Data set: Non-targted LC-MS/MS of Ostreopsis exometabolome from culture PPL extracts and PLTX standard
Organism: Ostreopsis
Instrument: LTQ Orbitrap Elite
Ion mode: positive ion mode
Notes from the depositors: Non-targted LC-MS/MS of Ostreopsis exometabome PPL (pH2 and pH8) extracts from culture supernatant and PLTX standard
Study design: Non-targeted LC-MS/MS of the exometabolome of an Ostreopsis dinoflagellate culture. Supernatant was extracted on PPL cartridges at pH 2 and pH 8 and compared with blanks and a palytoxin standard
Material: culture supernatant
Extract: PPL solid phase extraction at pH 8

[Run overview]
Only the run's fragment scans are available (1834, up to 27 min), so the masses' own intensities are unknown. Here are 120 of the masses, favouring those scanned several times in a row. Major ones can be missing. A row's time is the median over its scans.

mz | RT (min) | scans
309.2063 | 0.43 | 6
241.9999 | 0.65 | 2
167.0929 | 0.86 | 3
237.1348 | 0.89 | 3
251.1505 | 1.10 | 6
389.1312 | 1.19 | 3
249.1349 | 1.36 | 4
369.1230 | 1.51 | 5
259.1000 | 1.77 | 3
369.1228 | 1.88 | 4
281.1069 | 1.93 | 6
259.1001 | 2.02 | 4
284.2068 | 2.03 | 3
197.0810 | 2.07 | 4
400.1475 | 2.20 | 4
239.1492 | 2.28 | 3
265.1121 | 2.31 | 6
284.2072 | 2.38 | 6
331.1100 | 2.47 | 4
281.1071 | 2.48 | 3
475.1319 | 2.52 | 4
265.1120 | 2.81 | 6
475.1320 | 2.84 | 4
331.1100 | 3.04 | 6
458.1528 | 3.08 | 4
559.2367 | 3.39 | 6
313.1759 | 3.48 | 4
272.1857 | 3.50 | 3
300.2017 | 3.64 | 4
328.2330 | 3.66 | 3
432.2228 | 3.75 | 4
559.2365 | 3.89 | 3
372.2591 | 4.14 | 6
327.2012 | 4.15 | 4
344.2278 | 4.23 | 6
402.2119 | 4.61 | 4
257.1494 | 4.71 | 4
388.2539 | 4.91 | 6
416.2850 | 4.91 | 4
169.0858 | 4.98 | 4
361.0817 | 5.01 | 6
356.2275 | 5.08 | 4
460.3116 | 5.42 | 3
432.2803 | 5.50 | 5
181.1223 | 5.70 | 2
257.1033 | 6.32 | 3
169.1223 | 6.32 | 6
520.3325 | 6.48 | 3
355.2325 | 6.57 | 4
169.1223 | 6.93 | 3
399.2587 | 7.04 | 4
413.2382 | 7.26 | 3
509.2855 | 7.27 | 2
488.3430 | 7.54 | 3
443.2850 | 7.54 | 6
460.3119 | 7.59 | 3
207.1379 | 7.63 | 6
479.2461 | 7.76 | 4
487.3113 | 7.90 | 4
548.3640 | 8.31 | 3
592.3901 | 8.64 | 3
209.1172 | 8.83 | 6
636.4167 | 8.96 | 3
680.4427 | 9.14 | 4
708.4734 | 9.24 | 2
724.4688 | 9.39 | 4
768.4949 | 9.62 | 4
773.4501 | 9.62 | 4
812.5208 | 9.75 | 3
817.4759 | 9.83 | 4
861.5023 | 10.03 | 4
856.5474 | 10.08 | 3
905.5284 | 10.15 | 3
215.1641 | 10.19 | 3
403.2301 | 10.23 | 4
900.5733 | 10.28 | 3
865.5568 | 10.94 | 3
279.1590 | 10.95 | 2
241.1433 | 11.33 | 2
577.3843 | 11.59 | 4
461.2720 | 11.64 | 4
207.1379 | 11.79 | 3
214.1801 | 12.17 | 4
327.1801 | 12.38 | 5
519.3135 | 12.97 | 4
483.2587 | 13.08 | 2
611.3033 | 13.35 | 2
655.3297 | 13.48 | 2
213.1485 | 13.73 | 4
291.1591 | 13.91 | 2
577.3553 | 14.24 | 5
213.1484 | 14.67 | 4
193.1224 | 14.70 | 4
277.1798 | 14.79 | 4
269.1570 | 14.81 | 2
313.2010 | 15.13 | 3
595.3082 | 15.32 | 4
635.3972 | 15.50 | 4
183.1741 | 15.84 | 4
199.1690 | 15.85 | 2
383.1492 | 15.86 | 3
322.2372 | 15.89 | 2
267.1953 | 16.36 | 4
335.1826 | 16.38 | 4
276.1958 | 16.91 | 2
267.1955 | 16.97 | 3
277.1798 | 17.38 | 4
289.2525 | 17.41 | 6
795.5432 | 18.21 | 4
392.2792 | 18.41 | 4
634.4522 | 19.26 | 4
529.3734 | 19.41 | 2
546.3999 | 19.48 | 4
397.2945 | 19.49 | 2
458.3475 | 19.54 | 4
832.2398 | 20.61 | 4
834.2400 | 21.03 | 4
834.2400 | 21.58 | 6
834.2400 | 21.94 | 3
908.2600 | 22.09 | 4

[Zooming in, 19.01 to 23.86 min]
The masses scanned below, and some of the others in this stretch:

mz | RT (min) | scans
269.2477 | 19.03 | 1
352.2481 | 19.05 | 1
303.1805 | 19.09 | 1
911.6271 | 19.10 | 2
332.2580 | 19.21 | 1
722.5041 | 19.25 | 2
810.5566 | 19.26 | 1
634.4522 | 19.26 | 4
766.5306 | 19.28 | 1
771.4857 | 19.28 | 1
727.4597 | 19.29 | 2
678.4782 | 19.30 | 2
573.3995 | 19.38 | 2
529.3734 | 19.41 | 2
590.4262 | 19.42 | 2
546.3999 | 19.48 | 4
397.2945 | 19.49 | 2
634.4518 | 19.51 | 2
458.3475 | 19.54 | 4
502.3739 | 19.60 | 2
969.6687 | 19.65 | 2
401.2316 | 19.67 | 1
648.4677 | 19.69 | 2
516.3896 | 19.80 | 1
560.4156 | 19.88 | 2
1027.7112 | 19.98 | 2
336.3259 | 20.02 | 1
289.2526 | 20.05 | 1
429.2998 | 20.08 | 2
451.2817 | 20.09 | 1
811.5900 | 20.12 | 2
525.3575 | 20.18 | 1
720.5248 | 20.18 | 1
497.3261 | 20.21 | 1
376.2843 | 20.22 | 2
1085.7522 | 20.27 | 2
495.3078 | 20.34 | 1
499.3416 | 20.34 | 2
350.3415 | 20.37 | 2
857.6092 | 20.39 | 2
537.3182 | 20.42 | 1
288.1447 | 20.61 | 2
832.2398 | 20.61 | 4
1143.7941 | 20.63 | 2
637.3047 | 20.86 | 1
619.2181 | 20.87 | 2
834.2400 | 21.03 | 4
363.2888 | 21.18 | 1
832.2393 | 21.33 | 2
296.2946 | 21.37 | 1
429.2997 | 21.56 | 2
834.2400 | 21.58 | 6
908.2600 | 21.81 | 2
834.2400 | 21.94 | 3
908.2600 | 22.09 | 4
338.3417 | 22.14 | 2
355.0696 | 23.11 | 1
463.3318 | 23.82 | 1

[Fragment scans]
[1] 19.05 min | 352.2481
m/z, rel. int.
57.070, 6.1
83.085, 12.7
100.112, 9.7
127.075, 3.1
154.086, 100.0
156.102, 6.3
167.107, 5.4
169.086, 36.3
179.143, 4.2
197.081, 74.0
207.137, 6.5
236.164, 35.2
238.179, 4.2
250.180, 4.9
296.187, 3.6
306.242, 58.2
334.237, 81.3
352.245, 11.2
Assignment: Ion formula C20H34NO4+; adduct and structure open.
Peaks:
352.245 = C20H34NO4+ (precursor)
334.237 = C20H32NO3+ (H2O lost)
306.242 = C19H32NO2+ (CH2O2 lost)
250.180 = C15H24NO2+ (C5H10O2 lost)
238.179 = C14H24NO2+ (C6H10O2 lost)
236.164 = C14H22NO2+ (C6H12O2 lost)
207.137 = C13H19O2+ (C7H15NO2 lost)
197.081 = C10H13O4+ (C10H21N lost)
179.143 = C12H19O+ (C8H15NO3 lost)
169.086 = C9H13O3+ (C11H21NO lost)
167.107 = C10H15O2+ (C10H19NO2 lost)
156.102 = C8H14NO2+ (C12H20O2 lost)
154.086 = C8H12NO2+ (C12H22O2 lost)
100.112 = C6H14N+
83.085 = C6H11+
57.070 = C4H9+

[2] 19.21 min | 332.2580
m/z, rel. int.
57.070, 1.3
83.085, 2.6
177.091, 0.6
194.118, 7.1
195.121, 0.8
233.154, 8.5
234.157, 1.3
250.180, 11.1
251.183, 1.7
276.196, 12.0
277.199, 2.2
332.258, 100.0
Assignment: Ion C21H34NO2+, likely [M+H]+ of C21H33NO2; structure open.
Peaks:
332.258 = C21H34NO2+ (precursor)
276.196 = C17H26NO2+ (C4H8 lost)
250.180 = C15H24NO2+ (C6H10 lost)
233.154 = C15H21O2+ (C6H13N lost)
194.118 = C11H16NO2+ (C10H18 lost)
177.091 = C11H13O2+ (C10H21N lost)
83.085 = C6H11+
57.070 = C4H9+
Possible structures for C21H33NO2 [M+H]+ (probability):
43% 3,5-ditert-butyl-N-cyclohexyl-4-hydroxybenzamide, CC(C)(C)c1cc(C(=O)NC2CCCCC2)cc(C(C)(C)C)c1O
3% CC(C)(C)c1cc(C2=NC(C(C)(C)C)CO2)c(O)c(C(C)(C)C)c1
54% other

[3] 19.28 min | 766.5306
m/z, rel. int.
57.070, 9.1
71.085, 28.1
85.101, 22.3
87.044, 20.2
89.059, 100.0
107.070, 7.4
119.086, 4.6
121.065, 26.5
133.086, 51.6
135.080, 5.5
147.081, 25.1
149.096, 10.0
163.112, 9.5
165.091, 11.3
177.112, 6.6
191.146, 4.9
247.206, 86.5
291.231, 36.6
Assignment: Tentatively CCCCCCCCCc1ccc(OCCOCCOCCOCCOCCOCCOCCOCCOCCOCCOCCOCCO)cc1 or a related isomer (C39H72O13, [M+NH4]+). Class: Phenol ethers.
Peaks:
291.231 = C19H31O2+
247.206 = C17H27O+
177.112 = C8H17O4+
165.091 = C10H13O2+
163.112 = C11H15O+
149.096 = C10H13O+
147.081 = C10H11O+
135.080 = C9H11O+
133.086 = C6H13O3+
121.065 = C8H9O+
119.086 = C9H11+
107.070 = C4H11O3+
89.059 = C4H9O2+
87.044 = C4H7O2+
85.101 = C6H13+
71.085 = C5H11+
57.070 = C4H9+
Possible structures for C39H72O13 [M+NH4]+ (probability):
34% CCCCCCCCCc1ccc(OCCOCCOCCOCCOCCOCCOCCOCCOCCOCCOCCOCCO)cc1
10% CCCCCCC(C)(C)c1ccc(OCCOCCOCCOCCOCCOCCOCCOCCOCCOCCOCCOCCO)cc1
6% CCC(C)CCC(CC)c1ccc(OCCOCCOCCOCCOCCOCCOCCOCCOCCOCCOCCOCCO)cc1
3% CCCCC(CCCC)c1ccc(OCCOCCOCCOCCOCCOCCOCCOCCOCCOCCOCCOCCO)cc1
47% other

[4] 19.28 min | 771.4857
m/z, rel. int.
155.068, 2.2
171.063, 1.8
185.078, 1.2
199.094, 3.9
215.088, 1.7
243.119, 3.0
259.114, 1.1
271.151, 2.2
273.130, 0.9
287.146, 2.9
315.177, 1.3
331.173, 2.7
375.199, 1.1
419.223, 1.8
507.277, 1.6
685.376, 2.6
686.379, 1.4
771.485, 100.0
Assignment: Appears at about the same time as scan 3, and the two masses fit one molecule, C39H72O13, as [M+NH4]+ there and [M+Na]+ here. The ion is then C39H72NaO13+.
Peaks:
771.485 = C39H72NaO13+ (precursor)
685.376 = C33H58NaO13+ (C6H14 lost)
507.277 = C22H44NaO11+
419.223 = C27H31O4+
375.199 = C16H32NaO8+
331.173 = C14H28NaO7+
315.177 = C14H28NaO6+
287.146 = C12H24NaO6+
273.130 = C11H22NaO6+
271.151 = C12H24NaO5+
259.114 = C10H20NaO6+
243.119 = C10H20NaO5+
215.088 = C8H16NaO5+
199.094 = C8H16NaO4+
185.078 = C7H14NaO4+
171.063 = C6H12NaO4+
155.068 = C6H12NaO3+

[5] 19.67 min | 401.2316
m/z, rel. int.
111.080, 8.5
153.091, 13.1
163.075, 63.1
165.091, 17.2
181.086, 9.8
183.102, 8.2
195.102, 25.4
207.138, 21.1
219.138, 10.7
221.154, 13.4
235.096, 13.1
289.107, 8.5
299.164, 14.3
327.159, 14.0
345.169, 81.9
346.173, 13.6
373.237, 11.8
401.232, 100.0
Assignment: Ion formula C24H33O5+; adduct and structure open.
Peaks:
401.232 = C24H33O5+ (precursor)
373.237 = C23H33O4+ (CO lost)
345.169 = C20H25O5+ (C4H8 lost)
327.159 = C20H23O4+ (C4H10O lost)
299.164 = C19H23O3+ (C5H10O2 lost)
289.107 = C16H17O5+ (C8H16 lost)
235.096 = C13H15O4+ (C11H18O lost)
221.154 = C14H21O2+ (C10H12O3 lost)
219.138 = C14H19O2+ (C10H14O3 lost)
207.138 = C13H19O2+ (C11H14O3 lost)
195.102 = C11H15O3+
183.102 = C10H15O3+
181.086 = C10H13O3+
165.091 = C10H13O2+
163.075 = C10H11O2+
153.091 = C9H13O2+
111.080 = C7H11O+

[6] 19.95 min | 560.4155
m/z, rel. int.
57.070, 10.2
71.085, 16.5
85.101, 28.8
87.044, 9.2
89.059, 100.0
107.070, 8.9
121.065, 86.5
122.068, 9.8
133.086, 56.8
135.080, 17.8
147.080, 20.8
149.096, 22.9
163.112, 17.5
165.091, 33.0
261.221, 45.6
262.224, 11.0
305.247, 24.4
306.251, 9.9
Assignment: Ion C30H58NO8+, likely [M+NH4]+ of C30H54O8; structure open.
Peaks:
305.247 = C20H33O2+
261.221 = C18H29O+
165.091 = C10H13O2+
163.112 = C11H15O+
149.096 = C10H13O+
147.080 = C10H11O+
135.080 = C9H11O+
121.065 = C8H9O+
107.070 = C4H11O3+
87.044 = C4H7O2+
85.101 = C6H13+
71.085 = C5H11+
57.070 = C4H9+

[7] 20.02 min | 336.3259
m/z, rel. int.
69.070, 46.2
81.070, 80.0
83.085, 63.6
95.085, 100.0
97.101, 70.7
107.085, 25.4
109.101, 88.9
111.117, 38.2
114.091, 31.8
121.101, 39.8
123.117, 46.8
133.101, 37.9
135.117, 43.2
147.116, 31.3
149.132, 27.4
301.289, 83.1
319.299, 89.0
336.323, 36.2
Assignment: Ion C22H42NO+, likely [M+H]+ of C22H41NO; structure open.
Peaks:
336.323 = C22H42NO+ (precursor)
319.299 = C22H39O+ (NH3 lost)
301.289 = C22H37+ (H2O + NH3 lost)
149.132 = C11H17+ (C11H25NO lost)
147.116 = C11H15+
135.117 = C10H15+
133.101 = C10H13+
123.117 = C9H15+
121.101 = C9H13+
114.091 = C6H12NO+
111.117 = C8H15+
109.101 = C8H13+
107.085 = C8H11+
97.101 = C7H13+
95.085 = C7H11+
83.085 = C6H11+
81.070 = C6H9+
69.070 = C5H9+

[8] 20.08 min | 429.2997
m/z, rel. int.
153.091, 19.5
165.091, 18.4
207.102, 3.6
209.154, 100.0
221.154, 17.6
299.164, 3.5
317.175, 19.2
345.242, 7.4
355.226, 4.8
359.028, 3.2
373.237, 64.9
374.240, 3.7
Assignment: Ion C27H41O4+, likely [M+H]+ of C27H40O4; structure open.
Peaks:
373.237 = C23H33O4+ (C4H8 lost)
355.226 = C23H31O3+ (C4H10O lost)
345.242 = C22H33O3+ (C5H8O lost)
317.175 = C19H25O4+ (C8H16 lost)
221.154 = C14H21O2+
209.154 = C13H21O2+
165.091 = C10H13O2+
153.091 = C9H13O2+

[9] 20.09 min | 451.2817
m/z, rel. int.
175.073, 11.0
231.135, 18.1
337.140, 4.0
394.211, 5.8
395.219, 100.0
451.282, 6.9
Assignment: Appears at about the same time as scan 8, and together they fit one molecule, C27H40O4, as [M+H]+ there and [M+Na]+ here. So this ion is probably C27H40NaO4+.
Peaks:
451.282 = C27H40NaO4+ (precursor)
395.219 = C23H32NaO4+ (C4H8 lost)
231.135 = C13H20NaO2+
175.073 = C9H12NaO2+

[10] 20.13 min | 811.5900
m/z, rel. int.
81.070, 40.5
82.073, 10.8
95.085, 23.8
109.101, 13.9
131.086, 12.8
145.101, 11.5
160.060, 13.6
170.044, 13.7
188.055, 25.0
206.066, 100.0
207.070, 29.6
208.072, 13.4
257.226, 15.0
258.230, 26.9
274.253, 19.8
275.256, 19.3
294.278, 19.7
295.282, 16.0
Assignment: Low-mass fragments fit 160.060 C6H10NO4+, 145.101 C11H13+, 131.086 C10H11+, 109.101 C8H13+, 95.085 C7H11+, 81.070 C6H9+.

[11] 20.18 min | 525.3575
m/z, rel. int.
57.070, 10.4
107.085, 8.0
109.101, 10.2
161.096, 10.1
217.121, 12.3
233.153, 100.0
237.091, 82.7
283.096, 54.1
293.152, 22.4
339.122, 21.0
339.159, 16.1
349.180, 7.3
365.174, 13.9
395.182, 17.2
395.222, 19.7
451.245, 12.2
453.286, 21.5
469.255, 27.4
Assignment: Best ion formula, uncertain: C33H49O5+.
Peaks:
395.222 = C25H31O4+ (C8H18O lost)
339.159 = C21H23O4+ (C12H26O lost)
293.152 = C20H21O2+
283.096 = C17H15O4+
237.091 = C16H13O2+
233.153 = C15H21O2+
217.121 = C14H17O2+
161.096 = C11H13O+
109.101 = C8H13+
107.085 = C8H11+
57.070 = C4H9+

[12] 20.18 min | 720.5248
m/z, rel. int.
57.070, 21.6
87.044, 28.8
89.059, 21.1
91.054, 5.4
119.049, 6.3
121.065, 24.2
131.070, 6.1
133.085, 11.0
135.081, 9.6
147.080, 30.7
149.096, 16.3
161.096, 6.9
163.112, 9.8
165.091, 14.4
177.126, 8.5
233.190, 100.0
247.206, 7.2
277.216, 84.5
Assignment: Ion C38H74NO11+, likely [M+NH4]+ of C38H70O11; structure open.
Peaks:
277.216 = C18H29O2+
233.190 = C16H25O+
177.126 = C12H17O+
165.091 = C10H13O2+
163.112 = C11H15O+
161.096 = C11H13O+
149.096 = C10H13O+
147.080 = C10H11O+
135.081 = C9H11O+
131.070 = C6H11O3+
121.065 = C8H9O+
119.049 = C8H7O+
91.054 = C7H7+
87.044 = C4H7O2+
57.070 = C4H9+

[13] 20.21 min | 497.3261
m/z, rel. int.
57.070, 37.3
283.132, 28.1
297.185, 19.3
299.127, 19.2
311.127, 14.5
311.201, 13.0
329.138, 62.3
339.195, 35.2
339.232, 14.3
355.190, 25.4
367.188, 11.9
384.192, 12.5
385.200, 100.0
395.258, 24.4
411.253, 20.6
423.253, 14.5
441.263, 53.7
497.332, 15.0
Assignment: Best ion formula, uncertain: C31H45O5+.
Peaks:
441.263 = C27H37O5+ (C4H8 lost)
423.253 = C27H35O4+ (C4H10O lost)
411.253 = C26H35O4+ (C5H10O lost)
395.258 = C26H35O3+ (C5H10O2 lost)
385.200 = C23H29O5+ (C8H16 lost)
384.192 = C23H28O5+•
355.190 = C22H27O4+ (C9H18O lost)
339.232 = C23H31O2+ (C8H14O3 lost)
339.195 = C22H27O3+ (C9H18O2 lost)
329.138 = C19H21O5+ (C12H24 lost)
311.201 = C21H27O2+ (C10H18O3 lost)
311.127 = C19H19O4+ (C12H26O lost)
299.127 = C18H19O4+ (C13H26O lost)
297.185 = C20H25O2+
283.132 = C18H19O3+
57.070 = C4H9+

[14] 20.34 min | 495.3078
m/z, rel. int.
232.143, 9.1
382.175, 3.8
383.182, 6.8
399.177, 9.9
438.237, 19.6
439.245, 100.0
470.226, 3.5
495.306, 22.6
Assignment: Losses from the precursor: C4H8 to 439.245. Candidate ion formulas, none certain: C29H44NaO5+ 0.08.

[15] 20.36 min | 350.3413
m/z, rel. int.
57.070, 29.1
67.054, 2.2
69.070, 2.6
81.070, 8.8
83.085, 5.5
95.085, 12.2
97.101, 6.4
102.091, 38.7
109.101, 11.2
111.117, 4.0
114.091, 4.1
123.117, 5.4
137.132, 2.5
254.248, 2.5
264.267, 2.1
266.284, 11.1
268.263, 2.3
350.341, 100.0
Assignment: Ion C23H44NO+, likely [M+H]+ of C23H43NO; structure open.
Peaks:
350.341 = C23H44NO+ (precursor)
268.263 = C17H34NO+ (C6H10 lost)
266.284 = C18H36N+ (C5H8O lost)
254.248 = C16H32NO+ (C7H12 lost)
137.132 = C10H17+
123.117 = C9H15+
114.091 = C6H12NO+
111.117 = C8H15+
109.101 = C8H13+
102.091 = C5H12NO+
97.101 = C7H13+
95.085 = C7H11+
83.085 = C6H11+
81.070 = C6H9+
69.070 = C5H9+
67.054 = C5H7+
57.070 = C4H9+

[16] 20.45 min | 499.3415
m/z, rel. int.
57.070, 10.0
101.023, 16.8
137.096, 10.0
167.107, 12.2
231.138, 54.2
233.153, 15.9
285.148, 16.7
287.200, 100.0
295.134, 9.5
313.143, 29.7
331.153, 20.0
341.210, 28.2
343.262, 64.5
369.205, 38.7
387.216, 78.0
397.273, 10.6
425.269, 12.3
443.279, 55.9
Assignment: Ion formula C31H47O5+; adduct and structure open.
Peaks:
443.279 = C27H39O5+ (C4H8 lost)
425.269 = C27H37O4+ (C4H10O lost)
397.273 = C26H37O3+ (C5H10O2 lost)
387.216 = C23H31O5+ (C8H16 lost)
369.205 = C23H29O4+ (C8H18O lost)
343.262 = C23H35O2+ (C8H12O3 lost)
341.210 = C22H29O3+ (C9H18O2 lost)
331.153 = C19H23O5+ (C12H24 lost)
313.143 = C19H21O4+ (C12H26O lost)
287.200 = C19H27O2+
285.148 = C18H21O3+
233.153 = C15H21O2+
231.138 = C15H19O2+
167.107 = C10H15O2+
137.096 = C9H13O+
101.023 = C4H5O3+
57.070 = C4H9+

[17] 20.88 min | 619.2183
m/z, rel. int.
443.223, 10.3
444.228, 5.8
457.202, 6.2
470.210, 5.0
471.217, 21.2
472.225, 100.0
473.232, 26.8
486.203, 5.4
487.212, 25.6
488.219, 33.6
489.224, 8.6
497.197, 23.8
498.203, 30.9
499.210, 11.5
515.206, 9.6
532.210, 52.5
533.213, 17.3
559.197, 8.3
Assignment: Candidate ion formulas, none certain: C35H31N4O7+ 0.08.

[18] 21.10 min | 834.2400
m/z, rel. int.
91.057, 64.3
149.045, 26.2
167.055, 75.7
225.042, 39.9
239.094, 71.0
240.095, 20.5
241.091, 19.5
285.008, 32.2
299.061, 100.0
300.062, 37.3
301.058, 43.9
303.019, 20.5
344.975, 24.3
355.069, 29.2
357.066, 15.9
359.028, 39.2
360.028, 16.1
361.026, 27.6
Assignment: Low-mass fragments fit 149.045 C5H9O5+.

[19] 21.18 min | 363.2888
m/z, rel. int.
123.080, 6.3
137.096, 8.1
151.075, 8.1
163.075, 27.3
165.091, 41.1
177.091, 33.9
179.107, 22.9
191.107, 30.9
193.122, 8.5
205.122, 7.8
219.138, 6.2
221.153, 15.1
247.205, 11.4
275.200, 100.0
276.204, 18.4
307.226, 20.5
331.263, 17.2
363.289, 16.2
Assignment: Ion C23H39O3+, likely [M+H]+ of C23H38O3; structure open.
Peaks:
363.289 = C23H39O3+ (precursor)
331.263 = C22H35O2+ (CH4O lost)
307.226 = C19H31O3+ (C4H8 lost)
275.200 = C18H27O2+ (C5H12O lost)
247.205 = C17H27O+ (C6H12O2 lost)
221.153 = C14H21O2+ (C9H18O lost)
219.138 = C14H19O2+ (C9H20O lost)
205.122 = C13H17O2+ (C10H22O lost)
193.122 = C12H17O2+ (C11H22O lost)
191.107 = C12H15O2+ (C11H24O lost)
179.107 = C11H15O2+ (C12H24O lost)
177.091 = C11H13O2+ (C12H26O lost)
165.091 = C10H13O2+ (C13H26O lost)
163.075 = C10H11O2+
151.075 = C9H11O2+
137.096 = C9H13O+
123.080 = C8H11O+

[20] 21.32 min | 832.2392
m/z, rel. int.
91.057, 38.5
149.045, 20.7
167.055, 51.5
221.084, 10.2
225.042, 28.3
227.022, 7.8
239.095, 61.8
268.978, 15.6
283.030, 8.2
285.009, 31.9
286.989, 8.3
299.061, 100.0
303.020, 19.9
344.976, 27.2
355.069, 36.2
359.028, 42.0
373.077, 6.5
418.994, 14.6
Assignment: Reads as siloxane background ion.

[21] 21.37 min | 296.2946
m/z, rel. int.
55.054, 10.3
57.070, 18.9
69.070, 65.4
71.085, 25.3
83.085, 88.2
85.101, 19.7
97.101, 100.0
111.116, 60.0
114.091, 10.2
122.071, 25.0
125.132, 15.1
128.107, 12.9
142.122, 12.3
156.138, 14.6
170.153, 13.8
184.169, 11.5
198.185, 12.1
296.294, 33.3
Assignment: Ion C19H38NO+, likely [M+H]+ of C19H37NO; structure open.
Peaks:
296.294 = C19H38NO+ (precursor)
198.185 = C12H24NO+ (C7H14 lost)
184.169 = C11H22NO+ (C8H16 lost)
170.153 = C10H20NO+ (C9H18 lost)
156.138 = C9H18NO+ (C10H20 lost)
142.122 = C8H16NO+ (C11H22 lost)
128.107 = C7H14NO+ (C12H24 lost)
125.132 = C9H17+ (C10H21NO lost)
114.091 = C6H12NO+ (C13H26 lost)
111.116 = C8H15+ (C11H23NO lost)
97.101 = C7H13+ (C12H25NO lost)
85.101 = C6H13+
83.085 = C6H11+
71.085 = C5H11+
69.070 = C5H9+
57.070 = C4H9+
55.054 = C4H7+

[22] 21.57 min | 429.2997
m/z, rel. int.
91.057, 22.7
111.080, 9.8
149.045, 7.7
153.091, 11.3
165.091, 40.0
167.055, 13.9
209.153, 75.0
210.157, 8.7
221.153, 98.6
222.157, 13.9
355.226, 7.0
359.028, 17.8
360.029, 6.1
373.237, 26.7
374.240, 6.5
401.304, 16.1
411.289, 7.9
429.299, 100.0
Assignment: Ion C27H41O4+, likely [M+H]+ of C27H40O4; structure open.
Peaks:
429.299 = C27H41O4+ (precursor)
411.289 = C27H39O3+ (H2O lost)
401.304 = C26H41O3+ (CO lost)
373.237 = C23H33O4+ (C4H8 lost)
355.226 = C23H31O3+ (C4H10O lost)
221.153 = C14H21O2+
209.153 = C13H21O2+
165.091 = C10H13O2+
153.091 = C9H13O2+
111.080 = C7H11O+

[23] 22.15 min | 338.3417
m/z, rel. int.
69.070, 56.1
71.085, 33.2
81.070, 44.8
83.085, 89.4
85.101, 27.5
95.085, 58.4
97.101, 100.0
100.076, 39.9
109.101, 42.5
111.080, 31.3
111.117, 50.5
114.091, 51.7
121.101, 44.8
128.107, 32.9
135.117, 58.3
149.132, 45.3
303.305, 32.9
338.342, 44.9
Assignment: Lipid FA 22:1 amide (C22H43NO, [M+H]+), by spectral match. Class: fatty acid amide.
Peaks:
338.342 = C22H44NO+ (precursor)
303.305 = C22H39+ (H2O + NH3 lost)
149.132 = C11H17+
135.117 = C10H15+
128.107 = C7H14NO+
121.101 = C9H13+
114.091 = C6H12NO+
111.117 = C8H15+
111.080 = C7H11O+
109.101 = C8H13+
100.076 = C5H10NO+
97.101 = C7H13+
95.085 = C7H11+
85.101 = C6H13+
83.085 = C6H11+
81.070 = C6H9+
71.085 = C5H11+
69.070 = C5H9+

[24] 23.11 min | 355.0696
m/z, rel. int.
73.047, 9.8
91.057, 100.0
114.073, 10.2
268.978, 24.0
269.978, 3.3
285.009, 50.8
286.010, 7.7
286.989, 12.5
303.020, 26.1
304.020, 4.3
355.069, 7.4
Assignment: Reads as siloxane background ion.

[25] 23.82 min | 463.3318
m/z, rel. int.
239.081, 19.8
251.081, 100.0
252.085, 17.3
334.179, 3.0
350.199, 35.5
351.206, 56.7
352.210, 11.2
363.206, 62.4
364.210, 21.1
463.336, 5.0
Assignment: Tentatively 1,4-bis(octylamino)anthracene-9,10-dione, CCCCCCCCNc1ccc(NCCCCCCCC)c2c1C(=O)c1ccccc1C2=O or a related isomer (C30H42N2O2, [M+H]+). Class: Anthracenes.
Peaks:
463.336 = C30H43N2O2+ (precursor)
363.206 = C23H27N2O2+ (C7H16 lost)
351.206 = C22H27N2O2+ (C8H16 lost)
350.199 = C22H26N2O2+•
251.081 = C15H11N2O2+
239.081 = C14H11N2O2+
Possible structures for C30H42N2O2 [M+H]+ (probability):
26% 1,4-bis(octylamino)anthracene-9,10-dione, CCCCCCCCNc1ccc(NCCCCCCCC)c2c1C(=O)c1ccccc1C2=O
26% 1,4-bis(2-ethylhexylamino)anthracene-9,10-dione, CCCCC(CC)CNc1ccc(NCC(CC)CCCC)c2c1C(=O)c1ccccc1C2=O
48% other

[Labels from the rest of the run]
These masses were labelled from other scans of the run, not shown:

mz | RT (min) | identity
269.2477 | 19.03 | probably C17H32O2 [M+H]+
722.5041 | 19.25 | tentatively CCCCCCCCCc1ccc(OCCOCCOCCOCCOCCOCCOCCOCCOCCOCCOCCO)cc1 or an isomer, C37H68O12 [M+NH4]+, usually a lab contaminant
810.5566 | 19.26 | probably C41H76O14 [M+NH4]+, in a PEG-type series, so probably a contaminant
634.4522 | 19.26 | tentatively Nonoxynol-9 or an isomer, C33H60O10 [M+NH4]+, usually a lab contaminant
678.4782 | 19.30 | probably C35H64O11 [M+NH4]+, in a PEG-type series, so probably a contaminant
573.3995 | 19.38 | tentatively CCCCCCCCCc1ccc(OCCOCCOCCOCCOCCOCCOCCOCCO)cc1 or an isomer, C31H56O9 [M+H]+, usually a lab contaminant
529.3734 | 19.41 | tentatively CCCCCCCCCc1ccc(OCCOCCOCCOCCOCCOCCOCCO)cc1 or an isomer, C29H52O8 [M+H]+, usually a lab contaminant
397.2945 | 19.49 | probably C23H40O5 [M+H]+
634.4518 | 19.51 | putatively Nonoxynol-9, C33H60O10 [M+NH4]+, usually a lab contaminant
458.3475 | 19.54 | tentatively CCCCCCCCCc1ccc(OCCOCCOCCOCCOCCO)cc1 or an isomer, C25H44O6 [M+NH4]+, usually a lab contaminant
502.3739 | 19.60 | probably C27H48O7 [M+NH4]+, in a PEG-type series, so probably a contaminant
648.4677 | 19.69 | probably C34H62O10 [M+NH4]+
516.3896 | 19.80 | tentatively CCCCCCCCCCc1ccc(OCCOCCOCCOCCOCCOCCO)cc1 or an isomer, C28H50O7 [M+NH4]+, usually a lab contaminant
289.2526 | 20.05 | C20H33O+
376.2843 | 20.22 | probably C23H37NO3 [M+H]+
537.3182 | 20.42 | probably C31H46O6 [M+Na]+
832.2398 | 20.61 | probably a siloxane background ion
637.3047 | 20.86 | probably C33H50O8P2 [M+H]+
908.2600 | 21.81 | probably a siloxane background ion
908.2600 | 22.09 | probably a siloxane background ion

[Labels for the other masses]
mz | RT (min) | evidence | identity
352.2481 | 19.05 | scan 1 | C20H34NO4+
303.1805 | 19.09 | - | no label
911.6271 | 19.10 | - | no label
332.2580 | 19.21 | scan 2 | probably C21H33NO2 [M+H]+
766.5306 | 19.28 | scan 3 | tentatively CCCCCCCCCc1ccc(OCCOCCOCCOCCOCCOCCOCCOCCOCCOCCOCCOCCO)cc1 or an isomer, C39H72O13 [M+NH4]+, usually a lab contaminant
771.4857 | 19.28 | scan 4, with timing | probably [M+Na]+ of the molecule that gives 766.5306 (C39H72O13), usually a lab contaminant
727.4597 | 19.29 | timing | probably [M+Na]+ of the molecule that gives 722.5041 (C37H68O12), usually a lab contaminant
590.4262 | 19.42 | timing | probably [M+NH4]+ of the molecule that gives 573.3995 (tentatively CCCCCCCCCc1ccc(OCCOCCOCCOCCOCCOCCOCCOCCO)cc1 or an isomer), usually a lab contaminant
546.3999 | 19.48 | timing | probably [M+NH4]+ of the molecule that gives 529.3734 (tentatively CCCCCCCCCc1ccc(OCCOCCOCCOCCOCCOCCOCCO)cc1 or an isomer), usually a lab contaminant
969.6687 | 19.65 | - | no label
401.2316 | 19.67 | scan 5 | C24H33O5+
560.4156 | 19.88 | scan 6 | probably C30H54O8 [M+NH4]+
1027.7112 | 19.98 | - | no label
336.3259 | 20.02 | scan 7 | probably C22H41NO [M+H]+
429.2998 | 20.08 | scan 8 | probably C27H40O4 [M+H]+
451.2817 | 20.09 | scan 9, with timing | probably [M+Na]+ of the molecule that gives 429.2998 (C27H40O4)
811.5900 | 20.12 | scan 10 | no label
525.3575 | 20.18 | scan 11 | tentatively C33H49O5+
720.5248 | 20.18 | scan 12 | probably C38H70O11 [M+NH4]+
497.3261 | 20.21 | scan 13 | tentatively C31H45O5+
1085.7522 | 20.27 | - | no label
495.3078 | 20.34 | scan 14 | no label
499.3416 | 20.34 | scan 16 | C31H47O5+
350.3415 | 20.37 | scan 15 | probably C23H43NO [M+H]+
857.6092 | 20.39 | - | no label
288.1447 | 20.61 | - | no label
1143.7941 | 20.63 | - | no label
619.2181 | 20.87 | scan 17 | no label
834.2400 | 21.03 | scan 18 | no label
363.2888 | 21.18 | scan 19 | probably C23H38O3 [M+H]+
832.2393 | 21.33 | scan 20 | probably a siloxane background ion
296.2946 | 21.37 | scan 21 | probably C19H37NO [M+H]+
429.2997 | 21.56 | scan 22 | probably C27H40O4 [M+H]+
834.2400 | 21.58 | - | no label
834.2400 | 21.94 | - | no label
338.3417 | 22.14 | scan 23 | putatively FA 22:1 amide, C22H43NO [M+H]+, usually a lab contaminant
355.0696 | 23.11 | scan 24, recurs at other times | probably a siloxane background ion (perhaps background, or a peak's tail)
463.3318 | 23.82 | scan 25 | tentatively 1,4-bis(octylamino)anthracene-9,10-dione or an isomer, C30H42N2O2 [M+H]+, usually a lab contaminant

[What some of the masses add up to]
- At 19.25 min, 2 masses probably come from one molecule, tentatively CCCCCCCCCc1ccc(OCCOCCOCCOCCOCCOCCOCCOCCOCCOCCOCCO)cc1 or an isomer (C37H68O12), usually a lab contaminant: 722.5041 [M+NH4]+ and 727.4597 [M+Na]+.
- At 19.28 min, 2 masses probably come from one molecule, tentatively CCCCCCCCCc1ccc(OCCOCCOCCOCCOCCOCCOCCOCCOCCOCCOCCOCCO)cc1 or an isomer (C39H72O13), usually a lab contaminant: 766.5306 [M+NH4]+ and 771.4857 [M+Na]+.
- At 19.38 min, 2 masses probably come from one molecule, tentatively CCCCCCCCCc1ccc(OCCOCCOCCOCCOCCOCCOCCOCCO)cc1 or an isomer (C31H56O9), usually a lab contaminant: 573.3995 [M+H]+ and 590.4262 [M+NH4]+.
- At 19.41 min, 2 masses probably come from one molecule, tentatively CCCCCCCCCc1ccc(OCCOCCOCCOCCOCCOCCOCCO)cc1 or an isomer (C29H52O8), usually a lab contaminant: 529.3734 [M+H]+ and 546.3999 [M+NH4]+.
- At 20.08 min, 2 masses probably come from one molecule, C27H40O4: 429.2998 [M+H]+ and 451.2817 [M+Na]+.